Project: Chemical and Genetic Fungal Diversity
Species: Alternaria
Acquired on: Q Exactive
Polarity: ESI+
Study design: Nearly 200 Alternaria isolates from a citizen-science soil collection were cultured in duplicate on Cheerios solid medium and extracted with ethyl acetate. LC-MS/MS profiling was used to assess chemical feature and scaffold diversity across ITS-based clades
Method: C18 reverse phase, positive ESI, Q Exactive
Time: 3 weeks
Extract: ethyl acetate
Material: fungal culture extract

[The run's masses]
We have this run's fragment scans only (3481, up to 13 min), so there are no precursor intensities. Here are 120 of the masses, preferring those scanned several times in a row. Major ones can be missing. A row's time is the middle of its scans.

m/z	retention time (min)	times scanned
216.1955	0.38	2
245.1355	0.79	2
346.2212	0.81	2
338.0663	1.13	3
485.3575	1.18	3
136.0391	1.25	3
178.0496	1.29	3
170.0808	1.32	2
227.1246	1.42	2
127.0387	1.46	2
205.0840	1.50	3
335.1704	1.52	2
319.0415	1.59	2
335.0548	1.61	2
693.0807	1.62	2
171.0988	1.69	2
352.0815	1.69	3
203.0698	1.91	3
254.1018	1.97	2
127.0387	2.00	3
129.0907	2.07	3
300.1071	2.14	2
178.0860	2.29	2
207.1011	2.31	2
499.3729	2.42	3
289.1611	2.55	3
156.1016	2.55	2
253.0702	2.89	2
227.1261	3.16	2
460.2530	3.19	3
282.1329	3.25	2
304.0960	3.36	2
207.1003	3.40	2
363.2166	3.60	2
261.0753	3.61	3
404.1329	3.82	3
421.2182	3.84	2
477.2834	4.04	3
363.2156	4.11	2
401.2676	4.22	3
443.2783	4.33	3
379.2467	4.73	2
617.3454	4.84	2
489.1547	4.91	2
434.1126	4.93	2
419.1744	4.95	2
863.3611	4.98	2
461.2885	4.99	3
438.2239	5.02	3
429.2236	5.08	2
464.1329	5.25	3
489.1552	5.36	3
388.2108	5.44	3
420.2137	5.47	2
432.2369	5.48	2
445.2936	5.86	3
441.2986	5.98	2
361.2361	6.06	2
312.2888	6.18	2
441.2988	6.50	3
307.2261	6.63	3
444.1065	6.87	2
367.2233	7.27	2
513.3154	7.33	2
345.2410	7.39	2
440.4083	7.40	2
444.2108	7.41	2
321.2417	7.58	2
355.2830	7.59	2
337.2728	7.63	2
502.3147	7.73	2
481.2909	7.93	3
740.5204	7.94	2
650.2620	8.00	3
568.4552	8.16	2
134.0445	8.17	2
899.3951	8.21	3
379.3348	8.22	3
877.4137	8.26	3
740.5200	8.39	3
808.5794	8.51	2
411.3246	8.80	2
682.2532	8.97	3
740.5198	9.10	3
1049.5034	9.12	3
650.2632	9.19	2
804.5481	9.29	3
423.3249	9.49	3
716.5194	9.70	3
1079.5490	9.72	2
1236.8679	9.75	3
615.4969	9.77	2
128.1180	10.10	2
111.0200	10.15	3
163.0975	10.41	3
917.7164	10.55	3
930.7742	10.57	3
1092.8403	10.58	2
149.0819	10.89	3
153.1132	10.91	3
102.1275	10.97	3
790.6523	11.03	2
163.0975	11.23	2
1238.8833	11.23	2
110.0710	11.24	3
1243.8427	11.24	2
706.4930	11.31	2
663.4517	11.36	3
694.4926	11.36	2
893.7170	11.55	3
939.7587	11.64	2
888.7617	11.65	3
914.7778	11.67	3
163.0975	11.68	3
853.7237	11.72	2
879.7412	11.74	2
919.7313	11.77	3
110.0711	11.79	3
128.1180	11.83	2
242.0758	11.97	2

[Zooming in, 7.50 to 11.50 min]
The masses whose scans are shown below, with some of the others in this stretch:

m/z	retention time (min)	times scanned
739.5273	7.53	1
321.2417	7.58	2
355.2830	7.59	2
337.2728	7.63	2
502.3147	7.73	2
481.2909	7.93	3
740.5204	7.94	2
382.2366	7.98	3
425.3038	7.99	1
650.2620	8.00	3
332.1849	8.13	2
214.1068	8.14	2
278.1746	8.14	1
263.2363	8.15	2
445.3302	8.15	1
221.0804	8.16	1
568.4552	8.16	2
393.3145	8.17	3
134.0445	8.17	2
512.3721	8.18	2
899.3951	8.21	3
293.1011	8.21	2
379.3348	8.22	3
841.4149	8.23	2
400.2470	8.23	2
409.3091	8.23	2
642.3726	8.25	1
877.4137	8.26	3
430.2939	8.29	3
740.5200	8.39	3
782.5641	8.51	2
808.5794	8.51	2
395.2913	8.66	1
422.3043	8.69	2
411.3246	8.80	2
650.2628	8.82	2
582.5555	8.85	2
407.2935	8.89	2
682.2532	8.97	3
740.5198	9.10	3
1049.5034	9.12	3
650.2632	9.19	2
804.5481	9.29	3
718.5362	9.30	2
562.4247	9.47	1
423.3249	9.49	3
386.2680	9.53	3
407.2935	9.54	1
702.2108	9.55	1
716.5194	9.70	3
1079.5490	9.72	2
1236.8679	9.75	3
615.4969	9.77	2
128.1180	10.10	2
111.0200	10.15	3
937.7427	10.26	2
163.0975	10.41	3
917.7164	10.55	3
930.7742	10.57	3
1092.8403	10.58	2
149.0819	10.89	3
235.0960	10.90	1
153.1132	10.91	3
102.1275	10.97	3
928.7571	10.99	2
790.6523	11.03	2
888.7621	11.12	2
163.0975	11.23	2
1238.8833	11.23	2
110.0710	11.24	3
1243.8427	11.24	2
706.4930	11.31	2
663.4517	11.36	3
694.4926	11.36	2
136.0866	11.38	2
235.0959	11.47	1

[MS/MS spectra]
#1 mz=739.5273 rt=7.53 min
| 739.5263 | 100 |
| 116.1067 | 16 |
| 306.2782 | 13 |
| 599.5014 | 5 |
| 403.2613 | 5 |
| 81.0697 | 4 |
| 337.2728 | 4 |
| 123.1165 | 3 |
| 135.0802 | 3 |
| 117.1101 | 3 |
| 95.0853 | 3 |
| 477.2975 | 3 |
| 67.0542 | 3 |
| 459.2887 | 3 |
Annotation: By mass alone: 135.0802 C9H11O+, 123.1165 C9H15+, 116.1067 C6H14NO+, 95.0853 C7H11+, 81.0697 C6H9+, 67.0542 C5H7+. Tentative formulas, best first: C41H75N2O7S+ 0.13.

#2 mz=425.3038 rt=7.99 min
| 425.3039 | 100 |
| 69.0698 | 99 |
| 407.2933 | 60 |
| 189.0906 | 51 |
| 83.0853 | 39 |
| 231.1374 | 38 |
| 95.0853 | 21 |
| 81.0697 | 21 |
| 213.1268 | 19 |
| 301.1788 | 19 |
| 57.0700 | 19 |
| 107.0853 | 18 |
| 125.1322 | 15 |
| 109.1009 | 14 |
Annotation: Ion formula C28H41O3+; adduct and structure open. Estimated probability 1.00.
Fragment ions:
- 57.0700 C4H9+
- 69.0698 C5H9+
- 81.0697 C6H9+
- 83.0853 C6H11+
- 95.0853 C7H11+
- 107.0853 C8H11+
- 109.1009 C8H13+
- 125.1322 C9H17+
- 189.0906 C12H13O2+
- 213.1268 C15H17O+
- 231.1374 C15H19O2+
- 301.1788 C19H25O3+
- 407.2933 C28H39O2+
- 425.3039 C28H41O3+ (precursor)

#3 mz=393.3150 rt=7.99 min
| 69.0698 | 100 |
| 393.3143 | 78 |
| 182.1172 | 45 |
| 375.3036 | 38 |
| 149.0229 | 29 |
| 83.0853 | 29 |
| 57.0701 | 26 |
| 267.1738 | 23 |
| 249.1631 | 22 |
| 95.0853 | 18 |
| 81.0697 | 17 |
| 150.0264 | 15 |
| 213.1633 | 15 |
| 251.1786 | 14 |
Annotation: Ion formula C28H41O+; adduct and structure open. Estimated probability 0.96.
Fragment ions:
- 57.0701 C4H9+
- 69.0698 C5H9+
- 81.0697 C6H9+
- 83.0853 C6H11+
- 95.0853 C7H11+
- 213.1633 C16H21+
- 249.1631 C19H21+
- 251.1786 C19H23+
- 267.1738 C19H23O+
- 375.3036 C28H39+
- 393.3143 C28H41O+ (precursor)

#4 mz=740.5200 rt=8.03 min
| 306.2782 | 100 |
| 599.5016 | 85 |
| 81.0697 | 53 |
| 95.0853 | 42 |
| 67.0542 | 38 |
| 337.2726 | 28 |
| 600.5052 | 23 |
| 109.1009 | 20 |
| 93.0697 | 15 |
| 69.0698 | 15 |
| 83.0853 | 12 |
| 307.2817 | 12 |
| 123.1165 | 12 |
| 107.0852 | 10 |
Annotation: Lipid: PE 36:4 (C41H74NO8P, [M+H]+).
Fragment ions:
- 67.0542 C5H7+
- 69.0698 C5H9+
- 81.0697 C6H9+
- 83.0853 C6H11+
- 93.0697 C7H9+
- 95.0853 C7H11+
- 107.0852 C8H11+
- 109.1009 C8H13+
- 123.1165 C9H15+
- 306.2782 C20H36NO+
- 337.2726 C21H37O3+
- 599.5016 C39H67O4+

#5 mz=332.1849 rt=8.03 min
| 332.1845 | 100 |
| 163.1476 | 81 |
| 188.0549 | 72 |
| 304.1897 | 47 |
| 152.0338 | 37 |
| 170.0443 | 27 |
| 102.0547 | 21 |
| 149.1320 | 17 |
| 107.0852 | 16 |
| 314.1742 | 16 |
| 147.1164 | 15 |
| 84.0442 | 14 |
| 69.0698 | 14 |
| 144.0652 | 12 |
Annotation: Ion formula C19H26NO4+; adduct and structure open. Estimated probability 1.00.
Fragment ions:
- 69.0698 C5H9+
- 84.0442 C4H6NO+
- 102.0547 C4H8NO2+
- 107.0852 C8H11+
- 144.0652 C6H10NO3+
- 147.1164 C11H15+
- 149.1320 C11H17+
- 152.0338 C7H6NO3+
- 163.1476 C12H19+
- 170.0443 C7H8NO4+
- 304.1897 C18H26NO3+
- 314.1742 C19H24NO3+
- 332.1845 C19H26NO4+ (precursor)

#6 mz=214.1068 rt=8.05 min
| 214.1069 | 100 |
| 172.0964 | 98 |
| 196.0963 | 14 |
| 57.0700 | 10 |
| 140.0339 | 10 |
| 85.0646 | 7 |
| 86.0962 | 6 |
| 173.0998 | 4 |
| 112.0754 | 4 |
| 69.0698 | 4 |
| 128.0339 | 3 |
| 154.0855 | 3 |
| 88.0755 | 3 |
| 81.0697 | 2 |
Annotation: Ion formula C10H16NO4+; adduct and structure open. Estimated probability 1.00.
Fragment ions:
- 57.0700 C4H9+
- 85.0646 C5H9O+
- 86.0962 C5H12N+
- 140.0339 C6H6NO3+
- 172.0964 C8H14NO3+
- 196.0963 C10H14NO3+
- 214.1069 C10H16NO4+ (precursor)

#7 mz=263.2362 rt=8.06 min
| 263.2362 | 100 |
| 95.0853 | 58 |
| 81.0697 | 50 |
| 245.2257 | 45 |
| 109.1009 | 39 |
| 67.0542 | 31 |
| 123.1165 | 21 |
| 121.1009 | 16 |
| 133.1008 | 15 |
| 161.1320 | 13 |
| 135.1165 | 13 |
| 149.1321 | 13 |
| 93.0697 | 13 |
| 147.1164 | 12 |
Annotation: Ion formula C18H31O+; adduct and structure open. Estimated probability 1.00. Likely class: Fatty Acyls. Possibly formed in the source.
Fragment ions:
- 67.0542 C5H7+
- 81.0697 C6H9+
- 93.0697 C7H9+
- 95.0853 C7H11+
- 109.1009 C8H13+
- 121.1009 C9H13+
- 123.1165 C9H15+
- 133.1008 C10H13+
- 135.1165 C10H15+
- 147.1164 C11H15+
- 149.1321 C11H17+
- 161.1320 C12H17+
- 245.2257 C18H29+
- 263.2362 C18H31O+ (precursor)

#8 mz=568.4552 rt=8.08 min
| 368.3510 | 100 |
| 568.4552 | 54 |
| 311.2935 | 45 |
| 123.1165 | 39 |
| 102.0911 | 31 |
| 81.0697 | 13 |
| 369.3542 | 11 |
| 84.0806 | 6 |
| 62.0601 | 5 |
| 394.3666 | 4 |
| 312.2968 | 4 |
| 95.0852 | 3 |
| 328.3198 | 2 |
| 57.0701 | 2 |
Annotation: Ion C33H62NO6+, likely [M+H]+ of C33H61NO6; structure open. Estimated probability 0.97. Likely class: Fatty Acyls.
Structure candidates for C33H61NO6 [M+H]+, most likely first:
- CCCCCCCCCCCCCCCCCC(=O)OCCN1C(C)(C)CC(OC(=O)CCC(=O)O)CC1(C)C (in silico), p=0.22
- not listed, p=0.78
Fragment ions:
- 62.0601 C2H8NO+
- 81.0697 C6H9+
- 84.0806 C5H10N+
- 102.0911 C5H12NO+
- 123.1165 C9H15+
- 311.2935 C20H39O2+
- 368.3510 C23H46NO2+
- 394.3666 C25H48NO2+
- 568.4552 C33H62NO6+ (precursor)

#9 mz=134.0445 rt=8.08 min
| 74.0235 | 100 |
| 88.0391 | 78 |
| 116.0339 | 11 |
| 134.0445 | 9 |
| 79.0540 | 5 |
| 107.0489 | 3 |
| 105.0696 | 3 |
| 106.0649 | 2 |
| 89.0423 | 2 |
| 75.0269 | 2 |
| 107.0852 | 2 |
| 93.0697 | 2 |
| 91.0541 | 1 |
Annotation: [M+H]+ of C4H7NO4: Aspartic acid, NC(CC(=O)O)C(=O)O. Estimated probability 0.96. Likely class: Carboxylic acids and derivatives.
Structure candidates for C4H7NO4 [M+H]+, most likely first:
- Aspartic acid, NC(CC(=O)O)C(=O)O, p=0.96
- not listed, p=0.04
Fragment ions:
- 74.0235 C2H4NO2+
- 88.0391 C3H6NO2+
- 116.0339 C4H6NO3+
- 134.0445 C4H8NO4+ (precursor)

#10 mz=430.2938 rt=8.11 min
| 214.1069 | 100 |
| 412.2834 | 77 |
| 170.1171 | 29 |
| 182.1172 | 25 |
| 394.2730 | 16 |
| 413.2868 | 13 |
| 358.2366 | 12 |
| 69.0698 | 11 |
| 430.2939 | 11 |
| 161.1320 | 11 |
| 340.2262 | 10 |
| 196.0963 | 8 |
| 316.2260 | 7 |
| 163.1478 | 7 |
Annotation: Level 2: C26H39NO4 | [M+H]+ | CCC(C)c1c(O)c(C(=O)C2C3C(C)CC(C)CC3C=CC2C2(C)OC2C)c(O)n1C.
Fragment ions:
- 69.0698 C5H9+
- 161.1320 C12H17+
- 163.1478 C12H19+
- 170.1171 C9H16NO2+
- 182.1172 C10H16NO2+
- 196.0963 C10H14NO3+
- 214.1069 C10H16NO4+
- 316.2260 C20H30NO2+
- 340.2262 C22H30NO2+
- 358.2366 C22H32NO3+
- 394.2730 C26H36NO2+
- 412.2834 C26H38NO3+
- 430.2939 C26H40NO4+ (precursor)

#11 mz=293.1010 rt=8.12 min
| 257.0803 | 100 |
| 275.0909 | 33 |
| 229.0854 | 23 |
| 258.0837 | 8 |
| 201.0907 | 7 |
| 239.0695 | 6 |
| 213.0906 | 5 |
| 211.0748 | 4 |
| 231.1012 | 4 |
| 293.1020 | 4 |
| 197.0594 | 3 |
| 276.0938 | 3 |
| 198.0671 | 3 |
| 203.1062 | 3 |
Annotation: Putatively Altenuene (C15H16O6, [M+H]+): COc1cc(O)c2c(c1)C1=CC(O)C(O)CC1(C)OC2=O. (Benzopyrans).
Fragment ions:
- 197.0594 C13H9O2+
- 201.0907 C13H13O2+
- 203.1062 C13H15O2+
- 211.0748 C14H11O2+
- 213.0906 C14H13O2+
- 229.0854 C14H13O3+
- 231.1012 C14H15O3+
- 239.0695 C15H11O3+
- 257.0803 C15H13O4+
- 275.0909 C15H15O5+
- 293.1020 C15H17O6+ (precursor)

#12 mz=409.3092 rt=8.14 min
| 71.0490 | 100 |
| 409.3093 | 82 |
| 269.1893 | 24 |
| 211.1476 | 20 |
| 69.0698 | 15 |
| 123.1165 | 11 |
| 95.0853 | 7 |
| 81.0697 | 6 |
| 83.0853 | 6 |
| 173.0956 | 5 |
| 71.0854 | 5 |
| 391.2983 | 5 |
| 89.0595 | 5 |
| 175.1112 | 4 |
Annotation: Ion formula C28H41O2+; adduct and structure open. Estimated probability 0.96. Likely class: Steroids and steroid derivatives. Possibly formed in the source.
Fragment ions:
- 69.0698 C5H9+
- 71.0490 C4H7O+
- 71.0854 C5H11+
- 81.0697 C6H9+
- 83.0853 C6H11+
- 95.0853 C7H11+
- 123.1165 C9H15+
- 173.0956 C12H13O+
- 175.1112 C12H15O+
- 211.1476 C16H19+
- 269.1893 C19H25O+
- 391.2983 C28H39O+
- 409.3093 C28H41O2+ (precursor)

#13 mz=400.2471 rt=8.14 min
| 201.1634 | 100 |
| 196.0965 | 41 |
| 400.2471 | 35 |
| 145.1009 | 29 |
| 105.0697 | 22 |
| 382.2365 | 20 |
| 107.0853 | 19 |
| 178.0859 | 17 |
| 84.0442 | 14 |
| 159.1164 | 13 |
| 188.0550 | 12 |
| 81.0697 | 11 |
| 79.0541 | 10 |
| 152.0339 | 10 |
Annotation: Level 3: C24H33NO4 | [M+H]+ | Altersetin or isomer | CC=CC=CC1C=CC2CC(C)CCC2C1(C)C(O)=C1C(=O)C(C(C)O)N=C1O The isomer CC=CC=CC1C=CC2CC(C)CCC2C1(C)C(=O)c1c(O)[nH]c(C(C)O)c1O fits about as well. (Pyrrolines).
Fragment ions:
- 79.0541 C6H7+
- 81.0697 C6H9+
- 84.0442 C4H6NO+
- 105.0697 C8H9+
- 107.0853 C8H11+
- 145.1009 C11H13+
- 152.0339 C7H6NO3+
- 159.1164 C12H15+
- 178.0859 C10H12NO2+
- 196.0965 C10H14NO3+
- 201.1634 C15H21+
- 382.2365 C24H32NO3+
- 400.2471 C24H34NO4+ (precursor)

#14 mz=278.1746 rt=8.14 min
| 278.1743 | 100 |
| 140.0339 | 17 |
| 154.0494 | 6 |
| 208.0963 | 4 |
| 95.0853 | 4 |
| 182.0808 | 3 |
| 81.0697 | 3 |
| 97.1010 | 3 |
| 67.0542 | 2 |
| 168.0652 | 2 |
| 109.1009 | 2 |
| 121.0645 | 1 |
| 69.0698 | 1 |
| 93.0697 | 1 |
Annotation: Ion C16H24NO3+, likely [M+H]+ of C16H23NO3; structure open. Estimated probability 0.91.
Structure candidates for C16H23NO3 [M+H]+, most likely first:
- Cordypyridone B, C=CC1(C)CC(C)CC(C)C1c1c(O)ccn(O)c1=O, p=0.33
- CC1CC(C)C2c3c(ccn(O)c3=O)OC(C)C2(C)C1, p=0.16
- C=CCC1CC(C)CC(C)C1c1c(O)ccn(O)c1=O, p=0.12
- Hypocrellutin A, CC1CC(C)C2c3c(ccn(O)c3=O)OC(C)(C1)C2C, p=0.10
- not listed, p=0.29
Fragment ions:
- 67.0542 C5H7+
- 69.0698 C5H9+
- 81.0697 C6H9+
- 93.0697 C7H9+
- 95.0853 C7H11+
- 97.1010 C7H13+
- 109.1009 C8H13+
- 121.0645 C8H9O+
- 140.0339 C6H6NO3+
- 154.0494 C7H8NO3+
- 168.0652 C8H10NO3+
- 182.0808 C9H12NO3+
- 208.0963 C11H14NO3+
- 278.1743 C16H24NO3+ (precursor)

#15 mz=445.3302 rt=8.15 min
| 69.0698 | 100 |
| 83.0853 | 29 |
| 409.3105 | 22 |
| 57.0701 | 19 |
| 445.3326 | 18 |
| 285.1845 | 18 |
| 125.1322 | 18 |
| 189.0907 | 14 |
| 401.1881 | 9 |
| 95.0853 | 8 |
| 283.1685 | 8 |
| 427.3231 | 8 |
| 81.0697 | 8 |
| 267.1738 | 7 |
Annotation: Ion formula C28H45O4+; adduct and structure open. Estimated probability 1.00.
Fragment ions:
- 57.0701 C4H9+
- 69.0698 C5H9+
- 81.0697 C6H9+
- 83.0853 C6H11+
- 95.0853 C7H11+
- 125.1322 C9H17+
- 189.0907 C12H13O2+
- 285.1845 C19H25O2+
- 409.3105 C28H41O2+
- 445.3326 C28H45O4+ (precursor)

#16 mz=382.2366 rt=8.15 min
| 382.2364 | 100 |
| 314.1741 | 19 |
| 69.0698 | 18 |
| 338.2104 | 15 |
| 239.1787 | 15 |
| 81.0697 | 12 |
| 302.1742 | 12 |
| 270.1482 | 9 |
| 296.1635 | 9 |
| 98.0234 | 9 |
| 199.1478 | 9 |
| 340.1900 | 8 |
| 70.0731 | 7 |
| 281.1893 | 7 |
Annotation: Ion formula C24H32NO3+; adduct and structure open. Estimated probability 1.00.
Fragment ions:
- 69.0698 C5H9+
- 81.0697 C6H9+
- 98.0234 C4H4NO2+
- 199.1478 C15H19+
- 239.1787 C18H23+
- 270.1482 C17H20NO2+
- 281.1893 C20H25O+
- 296.1635 C19H22NO2+
- 302.1742 C18H24NO3+
- 314.1741 C19H24NO3+
- 338.2104 C22H28NO2+
- 340.1900 C21H26NO3+
- 382.2364 C24H32NO3+ (precursor)

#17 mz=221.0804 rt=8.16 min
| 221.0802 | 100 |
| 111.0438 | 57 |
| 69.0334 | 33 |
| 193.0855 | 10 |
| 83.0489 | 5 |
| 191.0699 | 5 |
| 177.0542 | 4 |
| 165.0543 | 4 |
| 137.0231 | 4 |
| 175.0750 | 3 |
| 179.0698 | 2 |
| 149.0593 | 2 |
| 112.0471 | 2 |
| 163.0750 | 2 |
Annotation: Ion formula C12H13O4+; adduct and structure open. Estimated probability 0.99.
Fragment ions:
- 69.0334 C4H5O+
- 83.0489 C5H7O+
- 111.0438 C6H7O2+
- 137.0231 C7H5O3+
- 165.0543 C9H9O3+
- 175.0750 C11H11O2+
- 177.0542 C10H9O3+
- 191.0699 C11H11O3+
- 193.0855 C11H13O3+
- 221.0802 C12H13O4+ (precursor)

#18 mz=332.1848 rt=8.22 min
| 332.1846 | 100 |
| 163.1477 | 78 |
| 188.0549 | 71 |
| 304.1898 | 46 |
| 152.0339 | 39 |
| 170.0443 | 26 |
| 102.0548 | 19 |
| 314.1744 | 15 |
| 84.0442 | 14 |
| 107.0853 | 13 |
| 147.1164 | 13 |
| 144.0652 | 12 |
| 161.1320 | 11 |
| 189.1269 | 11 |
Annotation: Ion formula C19H26NO4+; adduct and structure open. Estimated probability 1.00.
Fragment ions:
- 84.0442 C4H6NO+
- 102.0548 C4H8NO2+
- 107.0853 C8H11+
- 144.0652 C6H10NO3+
- 147.1164 C11H15+
- 152.0339 C7H6NO3+
- 161.1320 C12H17+
- 163.1477 C12H19+
- 170.0443 C7H8NO4+
- 189.1269 C13H17O+
- 304.1898 C18H26NO3+
- 314.1744 C19H24NO3+
- 332.1846 C19H26NO4+ (precursor)

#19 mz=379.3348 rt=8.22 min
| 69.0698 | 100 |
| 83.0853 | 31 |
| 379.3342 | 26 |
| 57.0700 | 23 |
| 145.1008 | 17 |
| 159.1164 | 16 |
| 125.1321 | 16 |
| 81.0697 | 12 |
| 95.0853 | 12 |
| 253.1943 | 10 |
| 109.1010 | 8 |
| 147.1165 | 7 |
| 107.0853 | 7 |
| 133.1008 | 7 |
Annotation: Ion formula C28H43+; adduct and structure open. Estimated probability 1.00.
Structure candidates, most likely first:
- Ergosterol, CC(C)C(C)C=CC(C)C1CCC2C3=CC=C4CC(O)CCC4(C)C3CCC21C as [M+H-H2O]+, p=0.26
- CC(C)C(C)C=CC(C)C1CCC2C3C(O)C=C4CC(O)CCC4(C)C3CCC12C as [M+H-2H2O]+, p=0.08
- CC1=C(C=CC2=CCCC3(C)C2CCC3C(C)C=CC(C)C(C)C)CC(O)CC1 as [M+H-H2O]+, p=0.04
- ergosta-7,22-diene-3beta,6beta-diol, CC(C)C(C)C=CC(C)C1CCC2C3=CC(O)C4CC(O)CCC4(C)C3CCC21C as [M+H-2H2O]+, p=0.03
- not listed, p=0.59
Fragment ions:
- 57.0700 C4H9+
- 69.0698 C5H9+
- 81.0697 C6H9+
- 83.0853 C6H11+
- 95.0853 C7H11+
- 107.0853 C8H11+
- 109.1010 C8H13+
- 125.1321 C9H17+
- 133.1008 C10H13+
- 145.1008 C11H13+
- 147.1165 C11H15+
- 159.1164 C12H15+
- 253.1943 C19H25+
- 379.3342 C28H43+ (precursor)

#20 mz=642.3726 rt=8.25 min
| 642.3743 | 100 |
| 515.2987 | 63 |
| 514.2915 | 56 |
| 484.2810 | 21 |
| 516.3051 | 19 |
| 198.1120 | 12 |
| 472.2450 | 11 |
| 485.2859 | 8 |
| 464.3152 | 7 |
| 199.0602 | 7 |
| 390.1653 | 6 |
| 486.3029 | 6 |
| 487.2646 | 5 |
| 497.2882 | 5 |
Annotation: Tentative formulas, best first: C35H52N3O8+ 0.18.

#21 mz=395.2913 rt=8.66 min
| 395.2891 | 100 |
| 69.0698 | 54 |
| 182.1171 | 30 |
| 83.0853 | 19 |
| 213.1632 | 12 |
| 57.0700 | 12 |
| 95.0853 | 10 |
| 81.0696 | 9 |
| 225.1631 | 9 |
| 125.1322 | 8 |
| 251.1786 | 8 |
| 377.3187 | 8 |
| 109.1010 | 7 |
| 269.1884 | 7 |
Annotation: Ion C25H40NaO2+, likely [M+Na]+ of C25H40O2; structure open. This ion alone may not settle the call. Estimated probability 0.70.
Fragment ions:
- 57.0700 C4H9+
- 69.0698 C5H9+
- 81.0696 C6H9+
- 83.0853 C6H11+
- 95.0853 C7H11+
- 109.1010 C8H13+
- 125.1322 C9H17+
- 213.1632 C16H21+
- 225.1631 C17H21+
- 269.1884 C19H25O+
- 395.2891 C25H40NaO2+ (precursor)

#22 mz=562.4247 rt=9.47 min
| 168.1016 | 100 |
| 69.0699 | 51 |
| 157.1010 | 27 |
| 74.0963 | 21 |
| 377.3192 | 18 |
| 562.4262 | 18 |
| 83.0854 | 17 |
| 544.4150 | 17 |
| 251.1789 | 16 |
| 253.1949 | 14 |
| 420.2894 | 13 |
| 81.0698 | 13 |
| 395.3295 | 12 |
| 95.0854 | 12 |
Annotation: Precursor loses H2O to 544.4150. Tentative formulas, best first: C37H56NO3+ 0.89. If C37H56NO3+: peaks explained: 544.4150 C37H54NO2+, 420.2894 C28H38NO2+, 395.3295 C28H43O+, 377.3192 C28H41+, 253.1949 C19H25+, 251.1789 C19H23+, 168.1016 C9H14NO2+, 157.1010 C12H13+, 95.0854 C7H11+, 83.0854 C6H11+, 81.0698 C6H9+, 74.0963 C4H12N+, 69.0699 C5H9+.

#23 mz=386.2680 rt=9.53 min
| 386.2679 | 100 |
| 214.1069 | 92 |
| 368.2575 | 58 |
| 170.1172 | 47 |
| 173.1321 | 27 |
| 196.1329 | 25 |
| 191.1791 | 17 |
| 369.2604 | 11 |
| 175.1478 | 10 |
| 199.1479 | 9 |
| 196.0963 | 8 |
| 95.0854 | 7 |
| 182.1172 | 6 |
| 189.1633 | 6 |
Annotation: Ion C24H36NO3+, likely [M+H]+ of C24H35NO3; structure open. Estimated probability 0.92.
Fragment ions:
- 95.0854 C7H11+
- 170.1172 C9H16NO2+
- 173.1321 C13H17+
- 175.1478 C13H19+
- 182.1172 C10H16NO2+
- 189.1633 C14H21+
- 191.1791 C14H23+
- 196.0963 C10H14NO3+
- 196.1329 C11H18NO2+
- 199.1479 C15H19+
- 368.2575 C24H34NO2+
- 386.2679 C24H36NO3+ (precursor)

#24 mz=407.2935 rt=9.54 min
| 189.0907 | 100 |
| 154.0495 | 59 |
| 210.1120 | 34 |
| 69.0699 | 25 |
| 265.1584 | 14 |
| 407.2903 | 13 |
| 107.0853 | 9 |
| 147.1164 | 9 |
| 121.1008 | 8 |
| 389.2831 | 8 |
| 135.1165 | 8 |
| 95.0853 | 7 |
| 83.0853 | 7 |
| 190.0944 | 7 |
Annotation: Ion C28H39O2+, likely [M+H]+ of C28H38O2; structure open. This scan alone may not settle the call. Estimated probability 0.74.
Fragment ions:
- 69.0699 C5H9+
- 83.0853 C6H11+
- 95.0853 C7H11+
- 107.0853 C8H11+
- 121.1008 C9H13+
- 135.1165 C10H15+
- 147.1164 C11H15+
- 189.0907 C12H13O2+
- 265.1584 C19H21O+
- 389.2831 C28H37O+
- 407.2903 C28H39O2+ (precursor)

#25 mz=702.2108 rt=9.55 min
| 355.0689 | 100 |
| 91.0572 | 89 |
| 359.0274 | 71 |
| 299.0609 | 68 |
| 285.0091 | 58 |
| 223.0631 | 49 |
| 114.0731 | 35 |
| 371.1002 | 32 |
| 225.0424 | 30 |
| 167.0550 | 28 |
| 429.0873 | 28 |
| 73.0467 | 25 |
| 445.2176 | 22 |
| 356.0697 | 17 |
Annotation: Likely siloxane background ion. Estimated probability 0.95.

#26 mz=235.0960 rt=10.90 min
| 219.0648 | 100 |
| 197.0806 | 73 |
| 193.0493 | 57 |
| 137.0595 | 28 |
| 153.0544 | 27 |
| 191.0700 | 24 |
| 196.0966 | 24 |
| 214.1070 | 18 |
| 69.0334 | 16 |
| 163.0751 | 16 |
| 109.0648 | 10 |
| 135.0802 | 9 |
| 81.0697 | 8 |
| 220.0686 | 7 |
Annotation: Ion C13H15O4+, likely [M+H]+ of C13H14O4; structure open. Estimated probability 0.83.
Fragment ions:
- 69.0334 C4H5O+
- 81.0697 C6H9+
- 109.0648 C7H9O+
- 135.0802 C9H11O+
- 137.0595 C8H9O2+
- 153.0544 C8H9O3+
- 163.0751 C10H11O2+
- 191.0700 C11H11O3+
- 193.0493 C10H9O4+
- 197.0806 C10H13O4+
- 219.0648 C12H11O4+

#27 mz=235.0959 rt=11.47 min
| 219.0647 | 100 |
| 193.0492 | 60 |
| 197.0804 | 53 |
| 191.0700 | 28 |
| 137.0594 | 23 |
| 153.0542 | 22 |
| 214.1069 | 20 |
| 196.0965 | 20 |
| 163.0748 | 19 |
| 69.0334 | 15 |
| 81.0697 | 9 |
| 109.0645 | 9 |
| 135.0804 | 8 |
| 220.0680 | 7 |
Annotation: Ion C13H15O4+, likely [M+H]+ of C13H14O4; structure open. Estimated probability 0.83.
Fragment ions:
- 69.0334 C4H5O+
- 81.0697 C6H9+
- 109.0645 C7H9O+
- 135.0804 C9H11O+
- 137.0594 C8H9O2+
- 153.0542 C8H9O3+
- 163.0748 C10H11O2+
- 191.0700 C11H11O3+
- 193.0492 C10H9O4+
- 197.0804 C10H13O4+
- 219.0647 C12H11O4+

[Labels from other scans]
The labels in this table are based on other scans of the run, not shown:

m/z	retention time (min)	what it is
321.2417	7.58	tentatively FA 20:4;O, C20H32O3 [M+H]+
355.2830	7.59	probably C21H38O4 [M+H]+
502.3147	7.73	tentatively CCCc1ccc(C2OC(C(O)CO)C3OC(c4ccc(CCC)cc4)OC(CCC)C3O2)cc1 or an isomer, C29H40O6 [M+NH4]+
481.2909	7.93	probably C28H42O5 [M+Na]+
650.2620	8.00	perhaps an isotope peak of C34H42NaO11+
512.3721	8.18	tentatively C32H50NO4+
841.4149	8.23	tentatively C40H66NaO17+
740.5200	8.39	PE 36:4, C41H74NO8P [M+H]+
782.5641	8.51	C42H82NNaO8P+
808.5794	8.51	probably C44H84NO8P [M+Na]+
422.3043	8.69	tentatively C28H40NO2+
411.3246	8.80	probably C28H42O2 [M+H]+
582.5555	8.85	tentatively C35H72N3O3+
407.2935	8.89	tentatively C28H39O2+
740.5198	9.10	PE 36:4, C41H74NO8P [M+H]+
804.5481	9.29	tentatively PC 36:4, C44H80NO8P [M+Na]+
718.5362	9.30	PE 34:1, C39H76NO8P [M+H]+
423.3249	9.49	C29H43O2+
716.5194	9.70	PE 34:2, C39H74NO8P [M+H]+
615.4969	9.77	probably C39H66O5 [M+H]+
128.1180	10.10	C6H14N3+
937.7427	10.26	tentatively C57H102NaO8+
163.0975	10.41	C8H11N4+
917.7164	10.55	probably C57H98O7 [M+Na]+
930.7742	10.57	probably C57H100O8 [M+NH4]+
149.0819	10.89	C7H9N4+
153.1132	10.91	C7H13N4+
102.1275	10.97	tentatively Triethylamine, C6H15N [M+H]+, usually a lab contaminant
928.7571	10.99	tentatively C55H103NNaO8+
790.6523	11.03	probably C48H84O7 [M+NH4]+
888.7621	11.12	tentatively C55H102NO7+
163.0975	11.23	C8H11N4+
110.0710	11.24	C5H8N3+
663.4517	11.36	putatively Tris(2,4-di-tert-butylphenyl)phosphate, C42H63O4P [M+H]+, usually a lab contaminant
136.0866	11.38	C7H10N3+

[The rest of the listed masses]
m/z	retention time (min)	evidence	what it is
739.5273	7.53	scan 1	no label
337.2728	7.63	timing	probably [M+H-H2O]+ of the molecule that gives 355.2830 (C21H38O4)
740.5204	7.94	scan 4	PE 36:4, C41H74NO8P [M+H]+
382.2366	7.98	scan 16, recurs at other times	C24H32NO3+ (perhaps background, or a peak's tail)
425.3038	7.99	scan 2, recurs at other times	C28H41O3+ (perhaps background, or a peak's tail)
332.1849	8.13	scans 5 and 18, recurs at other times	C19H26NO4+ (perhaps background, or a peak's tail)
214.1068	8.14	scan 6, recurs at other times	C10H16NO4+ (perhaps background, or a peak's tail)
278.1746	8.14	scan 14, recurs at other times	probably C16H23NO3 [M+H]+ (perhaps background, or a peak's tail)
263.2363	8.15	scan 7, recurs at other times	C18H31O+ (perhaps background, or a peak's tail)
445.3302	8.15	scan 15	C28H45O4+
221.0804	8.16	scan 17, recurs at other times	C12H13O4+ (perhaps background, or a peak's tail)
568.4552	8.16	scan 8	probably C33H61NO6 [M+H]+
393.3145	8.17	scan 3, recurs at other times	C28H41O+ (perhaps background, or a peak's tail)
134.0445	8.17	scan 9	Aspartic acid, C4H7NO4 [M+H]+
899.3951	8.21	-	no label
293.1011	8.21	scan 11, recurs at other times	putatively Altenuene, C15H16O6 [M+H]+ (perhaps background, or a peak's tail)
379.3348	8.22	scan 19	C28H43+
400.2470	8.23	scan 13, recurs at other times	tentatively Altersetin or an isomer, C24H33NO4 [M+H]+ (perhaps background, or a peak's tail)
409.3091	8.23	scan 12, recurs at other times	C28H41O2+ (perhaps background, or a peak's tail)
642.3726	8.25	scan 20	no label
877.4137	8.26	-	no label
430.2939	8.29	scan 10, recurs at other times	putatively CCC(C)c1c(O)c(C(=O)C2C3C(C)CC(C)CC3C=CC2C2(C)OC2C)c(O)n1C, C26H39NO4 [M+H]+ (perhaps background, or a peak's tail)
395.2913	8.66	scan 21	probably C25H40O2 [M+Na]+
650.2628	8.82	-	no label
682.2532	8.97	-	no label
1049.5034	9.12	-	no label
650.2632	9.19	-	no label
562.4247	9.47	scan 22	no label
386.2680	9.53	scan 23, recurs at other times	probably C24H35NO3 [M+H]+ (perhaps background, or a peak's tail)
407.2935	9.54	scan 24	probably C28H38O2 [M+H]+
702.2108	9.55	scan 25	probably a siloxane background ion
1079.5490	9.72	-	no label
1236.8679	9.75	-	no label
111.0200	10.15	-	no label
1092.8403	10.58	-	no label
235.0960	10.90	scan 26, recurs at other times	probably C13H14O4 [M+H]+ (perhaps background, or a peak's tail)
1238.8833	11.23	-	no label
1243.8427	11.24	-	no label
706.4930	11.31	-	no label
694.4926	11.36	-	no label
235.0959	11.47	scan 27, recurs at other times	probably C13H14O4 [M+H]+ (perhaps background, or a peak's tail)

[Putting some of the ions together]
- At 7.59 min, 2 masses probably come from one molecule, C21H38O4: 355.2830 [M+H]+ and 337.2728 [M+H-H2O]+.